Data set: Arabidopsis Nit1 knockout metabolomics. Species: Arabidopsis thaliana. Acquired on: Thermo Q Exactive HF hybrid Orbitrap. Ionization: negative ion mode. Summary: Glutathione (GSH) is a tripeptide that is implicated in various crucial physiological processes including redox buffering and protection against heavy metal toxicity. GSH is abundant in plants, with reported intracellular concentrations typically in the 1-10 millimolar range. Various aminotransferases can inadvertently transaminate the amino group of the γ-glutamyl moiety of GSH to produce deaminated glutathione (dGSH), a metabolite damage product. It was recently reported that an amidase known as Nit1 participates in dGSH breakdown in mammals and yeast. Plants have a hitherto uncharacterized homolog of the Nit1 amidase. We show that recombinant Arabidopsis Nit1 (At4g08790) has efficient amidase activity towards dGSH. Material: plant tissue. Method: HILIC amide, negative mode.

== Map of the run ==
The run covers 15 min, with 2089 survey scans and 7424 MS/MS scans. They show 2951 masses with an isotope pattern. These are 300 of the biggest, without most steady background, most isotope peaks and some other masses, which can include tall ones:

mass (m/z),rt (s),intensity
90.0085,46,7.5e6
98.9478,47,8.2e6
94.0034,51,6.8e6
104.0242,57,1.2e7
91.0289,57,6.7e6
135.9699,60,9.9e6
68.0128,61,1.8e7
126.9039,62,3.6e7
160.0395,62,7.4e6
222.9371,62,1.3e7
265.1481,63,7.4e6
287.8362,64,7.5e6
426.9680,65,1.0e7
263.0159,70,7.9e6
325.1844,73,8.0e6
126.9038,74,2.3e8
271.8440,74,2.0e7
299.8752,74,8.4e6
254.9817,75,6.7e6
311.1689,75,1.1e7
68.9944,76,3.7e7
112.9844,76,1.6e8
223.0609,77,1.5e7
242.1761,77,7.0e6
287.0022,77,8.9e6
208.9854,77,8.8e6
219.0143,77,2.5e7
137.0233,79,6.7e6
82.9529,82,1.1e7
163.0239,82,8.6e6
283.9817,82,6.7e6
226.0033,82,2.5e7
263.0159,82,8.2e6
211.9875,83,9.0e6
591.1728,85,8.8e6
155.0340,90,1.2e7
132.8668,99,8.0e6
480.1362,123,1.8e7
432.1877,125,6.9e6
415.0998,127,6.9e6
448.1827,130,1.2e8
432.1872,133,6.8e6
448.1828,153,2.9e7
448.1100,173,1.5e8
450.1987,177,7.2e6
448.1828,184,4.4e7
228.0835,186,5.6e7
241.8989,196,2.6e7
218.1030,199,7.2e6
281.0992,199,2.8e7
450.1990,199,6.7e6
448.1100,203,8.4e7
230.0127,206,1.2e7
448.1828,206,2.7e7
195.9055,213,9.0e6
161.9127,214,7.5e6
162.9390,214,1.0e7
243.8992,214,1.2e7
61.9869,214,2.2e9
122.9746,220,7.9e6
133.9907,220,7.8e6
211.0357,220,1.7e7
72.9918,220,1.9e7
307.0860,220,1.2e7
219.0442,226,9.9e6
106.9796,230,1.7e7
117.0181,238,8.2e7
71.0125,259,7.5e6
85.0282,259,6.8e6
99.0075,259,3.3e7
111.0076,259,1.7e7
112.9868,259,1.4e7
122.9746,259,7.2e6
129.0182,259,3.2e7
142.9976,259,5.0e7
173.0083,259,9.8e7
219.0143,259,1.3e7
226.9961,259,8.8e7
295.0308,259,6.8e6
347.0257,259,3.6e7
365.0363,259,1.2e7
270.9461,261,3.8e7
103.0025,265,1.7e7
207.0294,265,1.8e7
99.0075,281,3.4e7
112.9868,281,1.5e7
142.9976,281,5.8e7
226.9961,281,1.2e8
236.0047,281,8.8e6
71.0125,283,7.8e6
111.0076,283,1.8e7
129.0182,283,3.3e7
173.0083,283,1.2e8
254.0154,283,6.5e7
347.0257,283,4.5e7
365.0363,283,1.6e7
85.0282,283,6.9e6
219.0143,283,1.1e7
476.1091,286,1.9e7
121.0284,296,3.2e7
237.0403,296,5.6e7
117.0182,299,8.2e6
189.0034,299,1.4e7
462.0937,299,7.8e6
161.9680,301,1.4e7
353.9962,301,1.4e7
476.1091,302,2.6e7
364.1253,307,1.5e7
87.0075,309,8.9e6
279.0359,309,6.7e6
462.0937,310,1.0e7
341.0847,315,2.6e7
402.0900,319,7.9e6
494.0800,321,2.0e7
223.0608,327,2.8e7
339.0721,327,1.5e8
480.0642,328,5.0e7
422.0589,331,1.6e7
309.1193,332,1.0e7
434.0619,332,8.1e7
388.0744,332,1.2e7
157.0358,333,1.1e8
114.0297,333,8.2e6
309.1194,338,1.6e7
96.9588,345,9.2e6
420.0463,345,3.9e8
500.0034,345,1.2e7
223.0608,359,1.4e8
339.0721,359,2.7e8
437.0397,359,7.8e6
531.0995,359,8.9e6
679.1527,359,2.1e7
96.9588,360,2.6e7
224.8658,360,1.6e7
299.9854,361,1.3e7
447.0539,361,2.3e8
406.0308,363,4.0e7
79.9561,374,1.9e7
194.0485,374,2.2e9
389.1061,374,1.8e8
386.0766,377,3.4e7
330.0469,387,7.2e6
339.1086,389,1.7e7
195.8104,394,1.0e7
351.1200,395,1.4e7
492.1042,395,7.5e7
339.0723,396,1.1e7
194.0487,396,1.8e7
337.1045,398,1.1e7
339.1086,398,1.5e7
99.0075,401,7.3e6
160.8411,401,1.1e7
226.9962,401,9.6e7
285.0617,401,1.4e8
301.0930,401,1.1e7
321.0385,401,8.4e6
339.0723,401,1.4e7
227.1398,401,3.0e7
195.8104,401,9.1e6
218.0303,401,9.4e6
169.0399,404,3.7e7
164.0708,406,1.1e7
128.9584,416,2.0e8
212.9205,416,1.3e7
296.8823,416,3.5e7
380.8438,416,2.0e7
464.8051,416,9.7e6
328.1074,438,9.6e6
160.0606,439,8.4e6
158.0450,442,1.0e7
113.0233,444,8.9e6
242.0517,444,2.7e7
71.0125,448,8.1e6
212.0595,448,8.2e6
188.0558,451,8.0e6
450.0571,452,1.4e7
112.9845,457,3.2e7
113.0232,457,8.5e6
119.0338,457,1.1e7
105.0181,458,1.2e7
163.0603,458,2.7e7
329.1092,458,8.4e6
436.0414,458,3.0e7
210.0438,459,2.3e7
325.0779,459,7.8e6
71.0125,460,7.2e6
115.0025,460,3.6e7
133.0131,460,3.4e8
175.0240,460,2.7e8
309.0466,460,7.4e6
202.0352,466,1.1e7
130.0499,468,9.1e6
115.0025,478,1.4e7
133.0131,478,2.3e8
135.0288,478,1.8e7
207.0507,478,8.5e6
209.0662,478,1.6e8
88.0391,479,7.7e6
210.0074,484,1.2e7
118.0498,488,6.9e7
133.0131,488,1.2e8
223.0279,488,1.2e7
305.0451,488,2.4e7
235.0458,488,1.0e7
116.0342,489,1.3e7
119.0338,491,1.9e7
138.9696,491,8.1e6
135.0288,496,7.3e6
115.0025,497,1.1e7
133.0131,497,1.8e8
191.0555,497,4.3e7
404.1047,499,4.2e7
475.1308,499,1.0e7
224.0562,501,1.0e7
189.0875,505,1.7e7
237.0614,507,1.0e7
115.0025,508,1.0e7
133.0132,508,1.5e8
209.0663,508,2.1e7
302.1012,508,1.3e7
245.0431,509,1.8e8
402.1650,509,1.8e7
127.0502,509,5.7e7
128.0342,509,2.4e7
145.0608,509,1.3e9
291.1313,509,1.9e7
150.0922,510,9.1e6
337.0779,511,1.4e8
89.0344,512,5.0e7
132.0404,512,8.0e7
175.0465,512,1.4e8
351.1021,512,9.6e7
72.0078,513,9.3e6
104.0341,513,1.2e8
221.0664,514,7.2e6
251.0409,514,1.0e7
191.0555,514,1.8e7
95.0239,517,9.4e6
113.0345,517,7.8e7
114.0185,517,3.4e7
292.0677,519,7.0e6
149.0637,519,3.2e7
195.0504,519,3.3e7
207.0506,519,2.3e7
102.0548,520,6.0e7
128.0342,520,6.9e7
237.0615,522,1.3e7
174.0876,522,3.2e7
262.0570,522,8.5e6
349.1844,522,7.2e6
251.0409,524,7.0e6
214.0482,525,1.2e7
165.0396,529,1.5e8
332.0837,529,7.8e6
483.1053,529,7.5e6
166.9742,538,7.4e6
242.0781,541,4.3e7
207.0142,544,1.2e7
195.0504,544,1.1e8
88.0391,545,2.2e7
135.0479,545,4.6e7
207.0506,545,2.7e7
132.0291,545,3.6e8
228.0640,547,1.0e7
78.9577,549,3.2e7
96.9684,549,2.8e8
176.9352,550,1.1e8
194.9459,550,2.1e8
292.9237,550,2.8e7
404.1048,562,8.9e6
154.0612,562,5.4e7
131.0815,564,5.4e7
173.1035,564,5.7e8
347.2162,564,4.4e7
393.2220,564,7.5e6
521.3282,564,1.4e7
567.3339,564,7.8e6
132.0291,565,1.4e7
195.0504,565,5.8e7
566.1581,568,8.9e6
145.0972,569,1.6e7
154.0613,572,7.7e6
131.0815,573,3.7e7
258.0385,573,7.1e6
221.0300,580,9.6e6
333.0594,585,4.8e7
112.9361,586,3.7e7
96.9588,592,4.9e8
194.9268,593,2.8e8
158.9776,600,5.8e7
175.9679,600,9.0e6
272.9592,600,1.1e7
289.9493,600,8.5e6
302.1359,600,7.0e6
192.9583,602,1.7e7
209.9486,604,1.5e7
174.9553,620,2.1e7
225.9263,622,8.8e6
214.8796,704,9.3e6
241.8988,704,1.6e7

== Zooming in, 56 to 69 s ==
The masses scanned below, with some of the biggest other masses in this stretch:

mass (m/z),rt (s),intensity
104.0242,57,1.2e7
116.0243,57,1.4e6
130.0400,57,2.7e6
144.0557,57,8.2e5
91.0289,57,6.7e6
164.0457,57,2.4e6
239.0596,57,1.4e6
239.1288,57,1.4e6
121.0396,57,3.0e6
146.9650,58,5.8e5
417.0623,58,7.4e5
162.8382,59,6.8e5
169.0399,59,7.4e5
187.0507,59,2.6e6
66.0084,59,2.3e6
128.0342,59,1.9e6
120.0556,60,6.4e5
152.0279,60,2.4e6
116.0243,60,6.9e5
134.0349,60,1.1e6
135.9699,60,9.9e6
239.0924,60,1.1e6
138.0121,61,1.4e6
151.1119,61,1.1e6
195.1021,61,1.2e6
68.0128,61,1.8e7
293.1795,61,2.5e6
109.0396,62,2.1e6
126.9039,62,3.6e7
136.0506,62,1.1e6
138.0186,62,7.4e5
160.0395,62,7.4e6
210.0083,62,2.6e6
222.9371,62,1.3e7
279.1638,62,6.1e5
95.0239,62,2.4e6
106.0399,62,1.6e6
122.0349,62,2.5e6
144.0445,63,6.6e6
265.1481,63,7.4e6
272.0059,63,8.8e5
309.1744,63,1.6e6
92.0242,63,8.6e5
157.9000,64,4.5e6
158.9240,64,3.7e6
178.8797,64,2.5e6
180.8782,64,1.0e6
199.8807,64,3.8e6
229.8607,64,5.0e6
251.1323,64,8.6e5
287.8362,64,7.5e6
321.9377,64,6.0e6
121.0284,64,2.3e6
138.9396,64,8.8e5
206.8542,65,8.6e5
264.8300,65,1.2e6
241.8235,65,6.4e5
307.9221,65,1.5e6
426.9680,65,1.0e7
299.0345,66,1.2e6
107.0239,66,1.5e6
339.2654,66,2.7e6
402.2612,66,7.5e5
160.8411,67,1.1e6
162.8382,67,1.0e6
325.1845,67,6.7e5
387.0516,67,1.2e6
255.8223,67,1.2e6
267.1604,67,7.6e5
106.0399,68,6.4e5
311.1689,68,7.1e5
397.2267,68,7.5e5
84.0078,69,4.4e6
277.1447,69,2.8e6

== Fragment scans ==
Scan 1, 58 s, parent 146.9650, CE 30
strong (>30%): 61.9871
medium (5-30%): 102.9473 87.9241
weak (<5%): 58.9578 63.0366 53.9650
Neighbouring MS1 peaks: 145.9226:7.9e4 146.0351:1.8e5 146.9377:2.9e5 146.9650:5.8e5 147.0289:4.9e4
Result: Reads as inorganic or metal-containing ion. A better scan would help confirm this. Confidence 0.68.

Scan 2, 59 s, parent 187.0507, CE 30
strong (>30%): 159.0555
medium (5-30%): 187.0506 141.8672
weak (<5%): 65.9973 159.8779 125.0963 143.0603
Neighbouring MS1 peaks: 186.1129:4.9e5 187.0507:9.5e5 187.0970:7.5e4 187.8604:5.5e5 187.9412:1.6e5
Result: Tentative composition C10H7N2O2-. Confidence 0.73.

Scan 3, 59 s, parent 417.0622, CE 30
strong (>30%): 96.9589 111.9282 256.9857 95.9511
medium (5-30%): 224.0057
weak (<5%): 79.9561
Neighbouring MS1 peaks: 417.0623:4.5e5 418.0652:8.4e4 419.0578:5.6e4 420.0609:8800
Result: Reads as inorganic or metal-containing ion. Confidence 0.80.

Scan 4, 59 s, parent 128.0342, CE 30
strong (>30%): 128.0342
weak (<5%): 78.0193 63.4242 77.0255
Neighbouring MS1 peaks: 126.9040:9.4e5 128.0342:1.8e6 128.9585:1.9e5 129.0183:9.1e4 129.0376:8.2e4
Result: Tentative composition C5H6NO3-. A better scan would help confirm this.

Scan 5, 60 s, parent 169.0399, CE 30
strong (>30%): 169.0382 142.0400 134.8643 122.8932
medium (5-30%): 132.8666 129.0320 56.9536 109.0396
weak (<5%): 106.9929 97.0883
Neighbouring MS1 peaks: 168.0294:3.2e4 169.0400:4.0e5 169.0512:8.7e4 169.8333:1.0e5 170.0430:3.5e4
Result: Tentative composition C10H5N2O-. Another ion of the same compound would help confirm this. Some main peaks are unassigned, so the spectrum may be mixed.

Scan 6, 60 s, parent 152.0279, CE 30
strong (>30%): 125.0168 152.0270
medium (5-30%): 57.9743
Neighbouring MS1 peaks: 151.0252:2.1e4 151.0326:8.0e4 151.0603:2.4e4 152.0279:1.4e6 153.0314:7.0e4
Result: Neutral losses: HCN to 125.0168. Likely formula C6H7N3S ([M-H]-, ion C6H6N3S-). Confidence 0.84.

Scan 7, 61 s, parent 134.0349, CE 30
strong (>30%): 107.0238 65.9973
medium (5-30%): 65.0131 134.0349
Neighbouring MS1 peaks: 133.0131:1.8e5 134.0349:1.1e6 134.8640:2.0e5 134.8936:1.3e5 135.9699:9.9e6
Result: Neutral losses: HCN to 107.0238. Likely formula C6H5N3O ([M-H]-, ion C6H4N3O-). Confidence 0.77.
Possible structures for C6H5N3O [M-H]- (probability): 7% 1H-pyrrolo[3,4-c]oxazin-3-imine, N=c1cc2cncc-2[nH]o1; 7% cyclopenta[c][1,2,5]oxadiazol-3-ylmethanimine, N=Cn1onc2cccc1-2; 5% 1H-pyrrolo[3,2-c]oxazin-3-imine, N=c1cc2nccc-2[nH]o1; 3% pyrrolo[3,2-c][1,2]oxazol-1-ylmethanimine, N=Cn1occ2nccc1-2; 78% none of these

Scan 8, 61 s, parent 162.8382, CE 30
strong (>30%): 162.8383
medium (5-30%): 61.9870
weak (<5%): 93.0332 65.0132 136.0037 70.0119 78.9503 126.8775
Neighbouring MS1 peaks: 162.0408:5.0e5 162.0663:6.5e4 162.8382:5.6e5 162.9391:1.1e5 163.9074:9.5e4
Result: Reads as inorganic or metal-containing ion. Confidence 0.80.

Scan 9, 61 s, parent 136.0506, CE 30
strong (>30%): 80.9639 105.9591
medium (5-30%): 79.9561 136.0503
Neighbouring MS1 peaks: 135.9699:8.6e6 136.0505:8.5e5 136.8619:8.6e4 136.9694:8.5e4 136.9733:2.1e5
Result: Tentative composition C6H6N3O-. The spectrum may be mixed.

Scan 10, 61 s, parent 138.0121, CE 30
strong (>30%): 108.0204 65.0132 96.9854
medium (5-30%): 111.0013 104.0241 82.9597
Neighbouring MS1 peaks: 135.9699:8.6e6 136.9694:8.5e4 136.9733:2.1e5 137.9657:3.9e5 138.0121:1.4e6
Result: Neutral losses: HCN to 111.0013, H2S to 104.0241. Formula: undetermined. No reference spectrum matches.

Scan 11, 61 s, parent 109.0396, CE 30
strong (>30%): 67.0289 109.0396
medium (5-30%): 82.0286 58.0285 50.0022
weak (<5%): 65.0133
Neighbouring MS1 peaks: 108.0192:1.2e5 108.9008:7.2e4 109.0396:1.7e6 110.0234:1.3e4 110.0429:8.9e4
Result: Neutral losses: HCN to 82.0286, C2H2O to 67.0289. Small ions: 82.0286 C4H4NO-, 67.0289 C3H3N2-. Formula: undetermined. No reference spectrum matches.

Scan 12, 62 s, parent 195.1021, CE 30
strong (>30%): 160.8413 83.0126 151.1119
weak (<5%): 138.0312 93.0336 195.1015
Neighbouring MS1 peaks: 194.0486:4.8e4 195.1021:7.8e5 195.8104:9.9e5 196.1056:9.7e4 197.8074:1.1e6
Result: Neutral losses: CO2 to 151.1119. Tentative composition C11H15O3-. Some main peaks are unassigned, so the spectrum may be mixed.

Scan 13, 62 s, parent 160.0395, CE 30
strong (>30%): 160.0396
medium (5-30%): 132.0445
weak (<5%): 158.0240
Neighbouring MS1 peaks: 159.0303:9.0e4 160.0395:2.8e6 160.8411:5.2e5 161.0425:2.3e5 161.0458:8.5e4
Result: Neutral losses: CO to 132.0445. Likely formula C9H7NO2 ([M-H]-, ion C9H6NO2-). A better scan would help confirm this. Confidence 0.72.

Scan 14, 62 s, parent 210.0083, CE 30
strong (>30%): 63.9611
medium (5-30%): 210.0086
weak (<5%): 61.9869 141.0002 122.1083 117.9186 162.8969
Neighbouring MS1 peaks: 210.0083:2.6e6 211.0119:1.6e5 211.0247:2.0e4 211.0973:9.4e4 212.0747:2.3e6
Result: Tentative composition C5H8NO6S-. A better scan would help confirm this. Confidence 0.75.

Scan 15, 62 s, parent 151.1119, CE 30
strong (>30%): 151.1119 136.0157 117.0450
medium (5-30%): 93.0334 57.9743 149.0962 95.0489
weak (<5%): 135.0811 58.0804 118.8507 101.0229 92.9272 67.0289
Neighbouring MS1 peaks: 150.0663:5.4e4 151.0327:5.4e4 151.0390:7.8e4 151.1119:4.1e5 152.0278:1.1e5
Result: Elutes with scan 12, which has this ion among its fragments, so it may be a piece formed before the scan. Without that clue: Tentative composition C10H15O-.

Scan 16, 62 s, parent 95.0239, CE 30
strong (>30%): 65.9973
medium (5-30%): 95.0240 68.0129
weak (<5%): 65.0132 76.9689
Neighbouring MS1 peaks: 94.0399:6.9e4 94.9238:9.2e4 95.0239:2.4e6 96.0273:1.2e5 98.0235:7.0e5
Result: Likely formula C4H4N2O ([M-H]-, ion C4H3N2O-). Confidence 0.86.

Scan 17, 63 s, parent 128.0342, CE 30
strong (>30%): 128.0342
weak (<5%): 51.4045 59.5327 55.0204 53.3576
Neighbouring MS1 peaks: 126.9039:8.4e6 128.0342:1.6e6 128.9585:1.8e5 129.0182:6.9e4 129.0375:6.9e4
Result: Tentative composition C5H6NO3-. A better scan would help confirm this.

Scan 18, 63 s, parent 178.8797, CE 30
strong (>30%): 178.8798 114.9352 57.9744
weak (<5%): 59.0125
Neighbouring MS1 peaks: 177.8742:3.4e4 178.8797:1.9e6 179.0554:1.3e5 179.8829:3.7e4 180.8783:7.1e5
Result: Reads as inorganic or metal-containing ion. Confidence 0.80.

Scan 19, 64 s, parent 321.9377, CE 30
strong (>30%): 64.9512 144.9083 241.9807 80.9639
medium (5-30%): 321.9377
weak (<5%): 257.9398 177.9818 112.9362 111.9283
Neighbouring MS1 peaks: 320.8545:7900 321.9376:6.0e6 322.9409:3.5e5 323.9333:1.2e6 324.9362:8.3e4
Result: Reads as inorganic or metal-containing ion. Confidence 0.80.

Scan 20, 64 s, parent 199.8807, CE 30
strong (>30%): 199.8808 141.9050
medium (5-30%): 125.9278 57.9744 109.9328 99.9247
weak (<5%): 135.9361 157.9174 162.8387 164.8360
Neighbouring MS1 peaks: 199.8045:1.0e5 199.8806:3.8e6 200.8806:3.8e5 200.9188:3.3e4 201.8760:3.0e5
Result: Reads as inorganic or metal-containing ion. Confidence 0.80.

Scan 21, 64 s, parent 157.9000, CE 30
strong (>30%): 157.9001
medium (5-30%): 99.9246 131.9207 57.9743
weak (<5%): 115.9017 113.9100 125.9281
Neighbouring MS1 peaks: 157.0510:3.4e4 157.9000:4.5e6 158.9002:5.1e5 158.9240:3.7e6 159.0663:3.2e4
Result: Reads as inorganic or metal-containing ion. Confidence 0.80.

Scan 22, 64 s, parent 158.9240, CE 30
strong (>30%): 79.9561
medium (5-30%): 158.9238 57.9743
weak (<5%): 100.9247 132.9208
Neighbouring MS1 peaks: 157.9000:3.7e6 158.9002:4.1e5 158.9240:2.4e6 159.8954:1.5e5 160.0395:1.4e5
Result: Reads as inorganic or metal-containing ion. Confidence 0.80.

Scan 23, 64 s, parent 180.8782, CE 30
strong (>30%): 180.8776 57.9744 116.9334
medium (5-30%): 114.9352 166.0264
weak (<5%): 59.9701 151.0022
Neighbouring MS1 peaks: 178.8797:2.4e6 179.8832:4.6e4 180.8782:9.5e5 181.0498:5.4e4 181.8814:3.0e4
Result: Reads as inorganic or metal-containing ion. Confidence 0.80.

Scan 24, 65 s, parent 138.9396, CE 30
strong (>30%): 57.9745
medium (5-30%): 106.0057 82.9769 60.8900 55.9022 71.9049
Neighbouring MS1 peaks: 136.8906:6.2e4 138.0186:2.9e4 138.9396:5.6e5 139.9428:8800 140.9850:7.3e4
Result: Reads as inorganic or metal-containing ion. Confidence 0.65.

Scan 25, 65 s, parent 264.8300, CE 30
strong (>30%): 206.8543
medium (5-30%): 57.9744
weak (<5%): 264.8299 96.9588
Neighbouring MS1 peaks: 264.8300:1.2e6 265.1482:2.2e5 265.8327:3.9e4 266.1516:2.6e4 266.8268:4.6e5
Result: Reads as inorganic or metal-containing ion. A better scan would help confirm this. Confidence 0.78.

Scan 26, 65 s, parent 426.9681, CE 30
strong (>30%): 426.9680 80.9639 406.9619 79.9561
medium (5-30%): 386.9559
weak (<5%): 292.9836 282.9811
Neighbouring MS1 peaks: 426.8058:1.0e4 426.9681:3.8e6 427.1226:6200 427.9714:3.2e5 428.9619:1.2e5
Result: Reads as inorganic or metal-containing ion. Confidence 0.80.

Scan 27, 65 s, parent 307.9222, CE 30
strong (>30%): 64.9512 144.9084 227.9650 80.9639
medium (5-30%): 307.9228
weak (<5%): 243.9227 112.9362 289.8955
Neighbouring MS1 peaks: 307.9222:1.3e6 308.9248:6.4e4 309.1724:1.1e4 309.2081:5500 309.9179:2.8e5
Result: Reads as inorganic or metal-containing ion. Confidence 0.80.

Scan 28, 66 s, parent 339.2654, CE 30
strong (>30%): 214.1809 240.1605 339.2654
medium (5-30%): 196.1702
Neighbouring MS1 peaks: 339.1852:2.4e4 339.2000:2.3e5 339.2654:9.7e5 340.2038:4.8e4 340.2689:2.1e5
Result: Likely CUDA (internal standard), O=C(O)CCCCCCCCCCCNC(=O)NC1CCCCC1 or a close isomer (C19H36N2O3, [M-H]-). Confidence 0.75.

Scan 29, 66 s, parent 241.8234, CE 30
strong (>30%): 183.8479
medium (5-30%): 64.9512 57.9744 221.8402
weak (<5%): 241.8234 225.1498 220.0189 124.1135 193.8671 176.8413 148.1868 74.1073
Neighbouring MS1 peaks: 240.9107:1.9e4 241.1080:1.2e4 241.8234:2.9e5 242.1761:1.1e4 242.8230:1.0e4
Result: Reads as inorganic or metal-containing ion. Confidence 0.80.

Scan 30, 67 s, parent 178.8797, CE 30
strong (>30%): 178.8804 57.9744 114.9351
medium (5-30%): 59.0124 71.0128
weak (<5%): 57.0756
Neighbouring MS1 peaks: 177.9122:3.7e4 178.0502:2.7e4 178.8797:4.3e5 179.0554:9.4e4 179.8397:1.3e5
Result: Reads as inorganic or metal-containing ion. A better scan would help confirm this. Confidence 0.78.

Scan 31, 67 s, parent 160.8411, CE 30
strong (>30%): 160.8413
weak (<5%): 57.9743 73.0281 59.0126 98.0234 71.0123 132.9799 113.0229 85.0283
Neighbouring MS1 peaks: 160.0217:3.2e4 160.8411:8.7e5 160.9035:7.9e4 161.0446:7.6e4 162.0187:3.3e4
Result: Reads as inorganic or metal-containing ion. A better scan would help confirm this. Confidence 0.78.

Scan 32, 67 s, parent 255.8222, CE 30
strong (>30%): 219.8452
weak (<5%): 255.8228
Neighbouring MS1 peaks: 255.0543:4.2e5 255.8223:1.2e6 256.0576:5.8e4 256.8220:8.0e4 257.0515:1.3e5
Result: Reads as inorganic or metal-containing ion. A better scan would help confirm this. Confidence 0.78.

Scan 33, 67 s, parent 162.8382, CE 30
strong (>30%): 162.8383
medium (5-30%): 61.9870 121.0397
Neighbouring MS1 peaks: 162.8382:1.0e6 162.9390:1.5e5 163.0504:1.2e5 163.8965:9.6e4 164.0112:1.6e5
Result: Reads as inorganic or metal-containing ion. A better scan would help confirm this. Confidence 0.78.

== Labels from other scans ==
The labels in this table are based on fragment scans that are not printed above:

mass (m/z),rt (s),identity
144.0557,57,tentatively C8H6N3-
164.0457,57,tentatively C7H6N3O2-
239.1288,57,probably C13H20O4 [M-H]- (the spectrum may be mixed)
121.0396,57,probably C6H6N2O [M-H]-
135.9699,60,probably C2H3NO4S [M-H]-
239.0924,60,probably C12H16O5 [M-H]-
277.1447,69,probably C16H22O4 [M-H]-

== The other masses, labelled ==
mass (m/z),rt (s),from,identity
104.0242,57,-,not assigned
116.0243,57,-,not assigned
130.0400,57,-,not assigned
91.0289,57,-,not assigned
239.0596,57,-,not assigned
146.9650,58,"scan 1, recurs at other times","probably an inorganic or metal-containing ion (perhaps background, or a peak's tail)"
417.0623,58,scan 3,probably an inorganic or metal-containing ion
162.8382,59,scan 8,probably an inorganic or metal-containing ion
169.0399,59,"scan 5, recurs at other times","tentatively C10H5N2O- (the spectrum may be mixed) (perhaps background, or a peak's tail)"
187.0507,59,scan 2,tentatively C10H7N2O2-
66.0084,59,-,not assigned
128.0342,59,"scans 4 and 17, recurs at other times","tentatively C5H6NO3- (perhaps background, or a peak's tail)"
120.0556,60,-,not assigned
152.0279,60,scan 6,probably C6H7N3S [M-H]-
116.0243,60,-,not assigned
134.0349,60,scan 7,probably C6H5N3O [M-H]-
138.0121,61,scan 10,not assigned
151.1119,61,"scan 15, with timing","C10H15O-, probably an in-source fragment of the molecule that gives 195.1021 (tentatively C11H15O3-)"
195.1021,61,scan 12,tentatively C11H15O3- (the spectrum may be mixed)
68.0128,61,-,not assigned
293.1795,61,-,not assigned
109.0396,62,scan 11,not assigned
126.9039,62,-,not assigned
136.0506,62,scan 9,tentatively C6H6N3O- (the spectrum may be mixed)
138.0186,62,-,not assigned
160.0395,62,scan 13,probably C9H7NO2 [M-H]-
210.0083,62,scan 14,tentatively C5H8NO6S-
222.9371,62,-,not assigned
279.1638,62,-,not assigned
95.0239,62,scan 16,probably C4H4N2O [M-H]-
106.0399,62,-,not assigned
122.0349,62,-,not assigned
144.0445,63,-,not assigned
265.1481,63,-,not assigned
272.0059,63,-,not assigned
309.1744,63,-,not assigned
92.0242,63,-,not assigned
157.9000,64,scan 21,probably an inorganic or metal-containing ion
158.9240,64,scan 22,probably an inorganic or metal-containing ion
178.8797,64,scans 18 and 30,probably an inorganic or metal-containing ion
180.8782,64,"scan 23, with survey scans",probably an isotope peak of 178.8797
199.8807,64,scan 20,probably an inorganic or metal-containing ion
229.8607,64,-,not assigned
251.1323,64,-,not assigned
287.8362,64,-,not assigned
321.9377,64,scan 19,probably an inorganic or metal-containing ion
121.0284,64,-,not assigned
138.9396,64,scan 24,probably an inorganic or metal-containing ion
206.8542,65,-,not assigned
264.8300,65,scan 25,probably an inorganic or metal-containing ion
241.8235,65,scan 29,probably an inorganic or metal-containing ion
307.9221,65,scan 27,probably an inorganic or metal-containing ion
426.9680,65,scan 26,probably an inorganic or metal-containing ion
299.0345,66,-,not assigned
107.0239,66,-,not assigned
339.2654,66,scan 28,"likely CUDA (internal standard) or an isomer, C19H36N2O3 [M-H]-, often an added standard"
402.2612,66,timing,"probably [M+NO3]- of the molecule that gives 339.2654 (likely CUDA (internal standard) or an isomer), often an added standard"
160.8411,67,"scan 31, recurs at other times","probably an inorganic or metal-containing ion (perhaps background, or a peak's tail)"
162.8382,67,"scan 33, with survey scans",probably an isotope peak of 160.8411
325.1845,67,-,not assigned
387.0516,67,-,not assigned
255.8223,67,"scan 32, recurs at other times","probably an inorganic or metal-containing ion (perhaps background, or a peak's tail)"
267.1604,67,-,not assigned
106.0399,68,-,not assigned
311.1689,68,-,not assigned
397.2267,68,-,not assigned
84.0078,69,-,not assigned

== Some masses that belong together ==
- At 66 s, 2 masses probably come from one molecule, likely CUDA (internal standard) or an isomer (C19H36N2O3), often an added standard: 339.2654 [M-H]- and 402.2612 [M+NO3]-.